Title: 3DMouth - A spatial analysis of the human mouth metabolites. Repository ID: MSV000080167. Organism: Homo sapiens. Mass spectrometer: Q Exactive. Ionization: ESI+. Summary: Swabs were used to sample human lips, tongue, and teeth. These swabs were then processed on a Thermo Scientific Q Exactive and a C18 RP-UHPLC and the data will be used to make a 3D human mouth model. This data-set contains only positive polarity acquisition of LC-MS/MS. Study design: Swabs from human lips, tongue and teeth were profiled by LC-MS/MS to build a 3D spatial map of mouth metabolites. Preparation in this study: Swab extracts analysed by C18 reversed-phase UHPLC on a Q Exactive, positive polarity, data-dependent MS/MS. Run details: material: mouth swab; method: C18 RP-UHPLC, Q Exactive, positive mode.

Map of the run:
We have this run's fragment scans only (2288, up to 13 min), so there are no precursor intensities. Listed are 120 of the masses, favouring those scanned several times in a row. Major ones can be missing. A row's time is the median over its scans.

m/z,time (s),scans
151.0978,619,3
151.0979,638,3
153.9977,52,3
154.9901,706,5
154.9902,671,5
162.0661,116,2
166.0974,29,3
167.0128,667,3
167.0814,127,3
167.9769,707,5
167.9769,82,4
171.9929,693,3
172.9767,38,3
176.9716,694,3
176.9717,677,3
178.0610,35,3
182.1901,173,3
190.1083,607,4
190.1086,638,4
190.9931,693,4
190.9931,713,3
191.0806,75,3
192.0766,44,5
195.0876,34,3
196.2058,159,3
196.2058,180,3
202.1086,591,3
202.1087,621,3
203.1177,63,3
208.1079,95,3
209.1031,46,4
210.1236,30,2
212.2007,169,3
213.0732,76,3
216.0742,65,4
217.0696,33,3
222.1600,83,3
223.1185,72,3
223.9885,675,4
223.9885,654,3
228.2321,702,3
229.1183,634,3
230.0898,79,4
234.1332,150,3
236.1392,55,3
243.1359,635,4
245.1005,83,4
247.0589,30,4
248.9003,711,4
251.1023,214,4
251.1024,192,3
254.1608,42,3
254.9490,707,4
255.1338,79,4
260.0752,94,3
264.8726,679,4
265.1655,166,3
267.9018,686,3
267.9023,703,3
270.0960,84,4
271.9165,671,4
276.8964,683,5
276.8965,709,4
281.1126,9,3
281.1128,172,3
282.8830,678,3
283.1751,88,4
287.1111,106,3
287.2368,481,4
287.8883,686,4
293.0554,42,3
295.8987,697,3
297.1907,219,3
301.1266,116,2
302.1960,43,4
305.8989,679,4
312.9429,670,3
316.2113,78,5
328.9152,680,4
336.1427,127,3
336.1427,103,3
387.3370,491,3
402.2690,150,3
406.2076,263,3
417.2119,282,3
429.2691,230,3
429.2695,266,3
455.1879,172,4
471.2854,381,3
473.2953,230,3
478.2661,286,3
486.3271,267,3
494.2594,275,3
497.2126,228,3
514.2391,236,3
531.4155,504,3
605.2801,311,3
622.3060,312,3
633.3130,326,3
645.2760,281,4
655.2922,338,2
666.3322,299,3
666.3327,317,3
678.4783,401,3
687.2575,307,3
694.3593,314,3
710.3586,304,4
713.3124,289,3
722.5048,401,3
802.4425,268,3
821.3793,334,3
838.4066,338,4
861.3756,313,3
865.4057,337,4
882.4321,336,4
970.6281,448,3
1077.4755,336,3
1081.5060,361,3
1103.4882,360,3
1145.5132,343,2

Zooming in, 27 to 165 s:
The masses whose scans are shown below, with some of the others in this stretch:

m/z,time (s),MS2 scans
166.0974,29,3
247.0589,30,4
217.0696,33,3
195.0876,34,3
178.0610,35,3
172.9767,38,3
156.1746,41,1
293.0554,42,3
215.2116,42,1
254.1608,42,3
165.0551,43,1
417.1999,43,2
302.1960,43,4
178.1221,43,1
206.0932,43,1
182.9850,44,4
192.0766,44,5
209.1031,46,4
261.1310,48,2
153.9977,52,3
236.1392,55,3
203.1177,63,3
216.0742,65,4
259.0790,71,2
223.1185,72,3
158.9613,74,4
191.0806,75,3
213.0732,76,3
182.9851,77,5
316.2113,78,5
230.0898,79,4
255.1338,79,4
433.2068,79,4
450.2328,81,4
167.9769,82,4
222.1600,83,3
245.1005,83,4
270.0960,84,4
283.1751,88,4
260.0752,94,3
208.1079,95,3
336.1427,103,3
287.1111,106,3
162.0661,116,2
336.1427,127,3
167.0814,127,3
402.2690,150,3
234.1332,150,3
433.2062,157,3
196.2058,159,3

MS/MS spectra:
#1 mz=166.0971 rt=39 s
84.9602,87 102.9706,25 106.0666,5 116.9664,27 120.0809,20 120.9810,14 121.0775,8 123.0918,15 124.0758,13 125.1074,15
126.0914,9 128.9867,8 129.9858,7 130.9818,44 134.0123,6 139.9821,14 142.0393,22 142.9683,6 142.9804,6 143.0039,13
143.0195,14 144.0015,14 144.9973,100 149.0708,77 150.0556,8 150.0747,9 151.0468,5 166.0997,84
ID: Mass differences fit NH3 to 149.0708, HNCO to 123.0918. Fragments with one fitting formula: 123.0918 C7H11N2+, 120.0809 C8H10N+. Possible markers: 120.0809 (phenylalanine immonium).

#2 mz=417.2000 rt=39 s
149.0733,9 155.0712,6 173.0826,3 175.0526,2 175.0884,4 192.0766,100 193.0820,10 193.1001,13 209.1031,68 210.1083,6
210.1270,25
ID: Tentative composition C18H25N8O4+. Another ion of the same compound would help confirm this. Estimated probability 0.68.

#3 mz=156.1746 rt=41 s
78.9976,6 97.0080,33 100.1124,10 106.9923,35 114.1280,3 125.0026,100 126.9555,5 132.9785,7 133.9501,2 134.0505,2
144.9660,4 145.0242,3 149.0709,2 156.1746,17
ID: Ion formula C10H22N+; adduct and structure open. Some main peaks are unassigned, so the spectrum may be mixed.

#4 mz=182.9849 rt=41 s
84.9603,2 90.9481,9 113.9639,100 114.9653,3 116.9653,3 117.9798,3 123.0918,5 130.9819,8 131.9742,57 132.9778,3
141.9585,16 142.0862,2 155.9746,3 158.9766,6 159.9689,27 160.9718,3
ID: Likely inorganic or metal-containing ion. Estimated probability 0.80.

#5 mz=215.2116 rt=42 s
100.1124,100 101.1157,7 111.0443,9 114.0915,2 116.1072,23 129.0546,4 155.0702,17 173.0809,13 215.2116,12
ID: Ion C12H27N2O+, likely [M+H]+ of C12H26N2O; structure open. Estimated probability 0.88.

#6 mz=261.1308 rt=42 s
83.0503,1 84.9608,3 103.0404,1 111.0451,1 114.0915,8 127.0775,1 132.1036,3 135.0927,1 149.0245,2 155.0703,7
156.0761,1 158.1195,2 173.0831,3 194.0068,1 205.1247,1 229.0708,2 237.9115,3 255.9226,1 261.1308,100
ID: Ion formula C10H22NaO6+; adduct and structure open. Another ion of the same compound would help confirm this.

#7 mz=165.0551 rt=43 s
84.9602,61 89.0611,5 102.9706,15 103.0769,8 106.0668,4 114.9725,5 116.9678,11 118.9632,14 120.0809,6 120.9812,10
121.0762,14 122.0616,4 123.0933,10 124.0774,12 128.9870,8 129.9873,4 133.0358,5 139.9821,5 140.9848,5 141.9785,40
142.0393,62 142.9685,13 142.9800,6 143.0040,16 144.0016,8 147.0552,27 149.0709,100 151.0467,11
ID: Unknown.

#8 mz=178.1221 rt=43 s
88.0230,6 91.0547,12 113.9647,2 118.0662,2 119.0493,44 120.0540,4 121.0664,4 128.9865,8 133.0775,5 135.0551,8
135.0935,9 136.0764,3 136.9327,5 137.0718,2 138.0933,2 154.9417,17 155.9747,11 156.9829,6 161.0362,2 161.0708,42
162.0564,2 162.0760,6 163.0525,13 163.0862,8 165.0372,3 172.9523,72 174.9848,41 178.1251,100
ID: Mass differences fit C3H9N to 119.0493. Fragments with one fitting formula: 91.0547 C7H7+. Possible markers: 91.0547 (benzyl or tropylium).

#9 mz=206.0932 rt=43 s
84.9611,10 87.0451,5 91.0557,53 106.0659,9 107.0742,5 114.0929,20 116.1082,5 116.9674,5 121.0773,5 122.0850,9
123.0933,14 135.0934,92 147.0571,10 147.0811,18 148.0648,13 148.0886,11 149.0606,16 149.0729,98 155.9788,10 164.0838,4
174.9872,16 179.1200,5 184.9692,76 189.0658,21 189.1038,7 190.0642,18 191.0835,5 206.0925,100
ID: Tentative composition C10H12N3O2+. The call may need more than this one scan. Some main peaks are unassigned, so the spectrum may be mixed.

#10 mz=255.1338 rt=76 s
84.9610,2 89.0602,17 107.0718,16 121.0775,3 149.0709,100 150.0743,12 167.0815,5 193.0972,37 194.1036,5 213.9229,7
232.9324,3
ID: Tentative composition C12H19N2O4+. The call may need more than this one scan. Estimated probability 0.73.
Possible structures for C12H18N2O4 [M+H]+ (probability):
Cc1ccc(NC(=O)OCCOCCO)cc1N, p=0.11
Cc1ccc(N)cc1NC(=O)OCCOCCO, p=0.08
something else, p=0.81

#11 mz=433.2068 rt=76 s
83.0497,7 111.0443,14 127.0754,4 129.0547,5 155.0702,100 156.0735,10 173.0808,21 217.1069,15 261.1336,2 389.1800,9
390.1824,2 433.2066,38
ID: Assigned product ions: 389.1800 C18H29O9+, 217.1069 C10H17O5+, 173.0808 C8H13O4+, 129.0547 C6H9O3+, 111.0443 C6H7O2+, 83.0497 C5H7O+. Tentatively 1,4,7,14,17,20-hexaoxacyclohexacosane-8,13,21,26-tetrone, O=C1CCCCC(=O)OCCOCCOC(=O)CCCCC(=O)OCCOCCO1 (C20H32O10, [M+H]+). Estimated probability 0.67. Likely class: Carboxylic acids and derivatives.
Possible structures for C20H32O10 [M+H]+ (probability):
1,4,7,14,17,20-hexaoxacyclohexacosane-8,13,21,26-tetrone, O=C1CCCCC(=O)OCCOCCOC(=O)CCCCC(=O)OCCOCCO1, p=0.67
something else, p=0.33

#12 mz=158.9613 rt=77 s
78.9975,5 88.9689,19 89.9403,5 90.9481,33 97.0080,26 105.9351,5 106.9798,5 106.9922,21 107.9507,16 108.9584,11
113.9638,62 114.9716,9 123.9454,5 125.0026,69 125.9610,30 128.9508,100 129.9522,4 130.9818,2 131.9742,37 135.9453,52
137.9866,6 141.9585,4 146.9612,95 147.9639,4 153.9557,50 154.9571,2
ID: Likely salt cluster ion. Estimated probability 0.80.

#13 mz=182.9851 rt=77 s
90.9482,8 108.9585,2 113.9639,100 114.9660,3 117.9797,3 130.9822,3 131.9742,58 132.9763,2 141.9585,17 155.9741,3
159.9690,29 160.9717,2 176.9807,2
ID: Likely inorganic or metal-containing ion. Estimated probability 0.80.

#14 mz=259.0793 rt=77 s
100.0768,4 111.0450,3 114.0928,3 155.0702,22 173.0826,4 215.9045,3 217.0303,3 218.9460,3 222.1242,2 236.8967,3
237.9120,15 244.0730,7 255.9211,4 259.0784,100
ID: Tentative composition C9H16NaO7+. Another ion of the same compound would help confirm this.

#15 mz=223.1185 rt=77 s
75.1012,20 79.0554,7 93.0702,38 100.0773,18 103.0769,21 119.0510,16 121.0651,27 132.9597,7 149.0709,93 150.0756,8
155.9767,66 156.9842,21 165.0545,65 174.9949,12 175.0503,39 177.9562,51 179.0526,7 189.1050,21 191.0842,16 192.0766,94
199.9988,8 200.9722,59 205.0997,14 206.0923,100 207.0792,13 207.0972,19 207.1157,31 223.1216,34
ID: Tentative composition C9H19O6+. A better scan would help confirm this. Some main peaks are unassigned, so the spectrum may be mixed.

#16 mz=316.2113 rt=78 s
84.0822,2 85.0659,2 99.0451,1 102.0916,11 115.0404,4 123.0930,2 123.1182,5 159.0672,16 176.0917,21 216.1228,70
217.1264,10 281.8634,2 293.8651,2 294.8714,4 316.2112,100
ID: Ion C16H30NO5+, likely [M+H]+ of C16H29NO5; structure open. A better scan would help confirm this. Estimated probability 0.87.
Possible structures for C16H29NO5 [M+H]+ (probability):
COC(=O)CCC(=O)OCCN1C(C)(C)CC(O)CC1(C)C, p=0.19
something else, p=0.81

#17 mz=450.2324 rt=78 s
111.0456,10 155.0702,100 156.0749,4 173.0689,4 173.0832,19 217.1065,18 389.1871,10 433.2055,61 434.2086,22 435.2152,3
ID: Ion formula C20H36NO10+; adduct and structure open. Another ion of the same compound would help confirm this.

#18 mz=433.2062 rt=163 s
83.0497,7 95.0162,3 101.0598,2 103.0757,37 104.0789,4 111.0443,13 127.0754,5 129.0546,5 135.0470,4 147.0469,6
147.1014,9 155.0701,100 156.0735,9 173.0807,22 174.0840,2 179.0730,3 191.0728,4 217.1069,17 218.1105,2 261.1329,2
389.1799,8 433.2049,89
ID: Fragments with one fitting formula: 111.0443 C6H7O2+, 103.0757 C5H11O2+, 83.0497 C5H7O+.

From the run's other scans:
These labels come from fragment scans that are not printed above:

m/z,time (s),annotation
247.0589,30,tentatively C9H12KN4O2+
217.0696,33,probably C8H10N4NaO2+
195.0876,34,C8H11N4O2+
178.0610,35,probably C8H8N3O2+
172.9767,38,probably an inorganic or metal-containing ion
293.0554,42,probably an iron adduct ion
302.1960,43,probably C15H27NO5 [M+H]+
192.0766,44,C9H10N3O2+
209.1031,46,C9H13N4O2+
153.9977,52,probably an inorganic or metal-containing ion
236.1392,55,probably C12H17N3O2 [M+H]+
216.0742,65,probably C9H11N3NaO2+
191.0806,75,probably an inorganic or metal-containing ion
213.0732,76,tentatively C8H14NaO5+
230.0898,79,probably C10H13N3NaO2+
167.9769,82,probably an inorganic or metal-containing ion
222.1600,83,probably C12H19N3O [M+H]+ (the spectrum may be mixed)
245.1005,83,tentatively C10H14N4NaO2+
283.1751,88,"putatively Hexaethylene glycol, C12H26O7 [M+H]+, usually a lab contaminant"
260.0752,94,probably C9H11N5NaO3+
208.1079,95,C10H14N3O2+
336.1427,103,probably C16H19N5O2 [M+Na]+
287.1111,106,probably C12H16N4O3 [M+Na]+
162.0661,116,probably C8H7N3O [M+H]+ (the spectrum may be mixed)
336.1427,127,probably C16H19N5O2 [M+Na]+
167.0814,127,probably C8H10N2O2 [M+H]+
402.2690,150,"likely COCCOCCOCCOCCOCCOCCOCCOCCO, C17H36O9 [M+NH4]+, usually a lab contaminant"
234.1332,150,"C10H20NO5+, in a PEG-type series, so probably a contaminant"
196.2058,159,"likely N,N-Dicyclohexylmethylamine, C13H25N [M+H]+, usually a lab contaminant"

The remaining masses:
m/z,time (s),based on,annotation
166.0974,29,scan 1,no label
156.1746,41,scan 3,probably C10H22N+ (the spectrum may be mixed)
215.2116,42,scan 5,probably C12H26N2O [M+H]+
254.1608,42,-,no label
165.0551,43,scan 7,no label
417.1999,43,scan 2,tentatively C18H25N8O4+
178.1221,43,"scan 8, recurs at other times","no label (perhaps background, or a peak's tail)"
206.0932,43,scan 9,tentatively C10H12N3O2+ (the spectrum may be mixed)
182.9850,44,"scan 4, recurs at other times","probably an inorganic or metal-containing ion (perhaps background, or a peak's tail)"
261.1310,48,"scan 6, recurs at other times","probably C10H22NaO6+ (perhaps background, or a peak's tail)"
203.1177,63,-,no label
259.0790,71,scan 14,tentatively C9H16NaO7+
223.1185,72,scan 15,tentatively C9H19O6+ (the spectrum may be mixed)
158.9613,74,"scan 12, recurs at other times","probably a salt cluster ion (perhaps background, or a peak's tail)"
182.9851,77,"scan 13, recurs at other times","probably an inorganic or metal-containing ion (perhaps background, or a peak's tail)"
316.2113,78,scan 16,probably C16H29NO5 [M+H]+
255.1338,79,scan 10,tentatively C12H19N2O4+
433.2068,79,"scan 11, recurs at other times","tentatively 1,4,7,14,17,20-hexaoxacyclohexacosane-8,13,21,26-tetrone, C20H32O10 [M+H]+, usually a lab contaminant (perhaps background, or a peak's tail)"
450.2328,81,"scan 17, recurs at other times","probably C20H36NO10+ (perhaps background, or a peak's tail)"
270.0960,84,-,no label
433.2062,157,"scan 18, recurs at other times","no label (perhaps background, or a peak's tail)"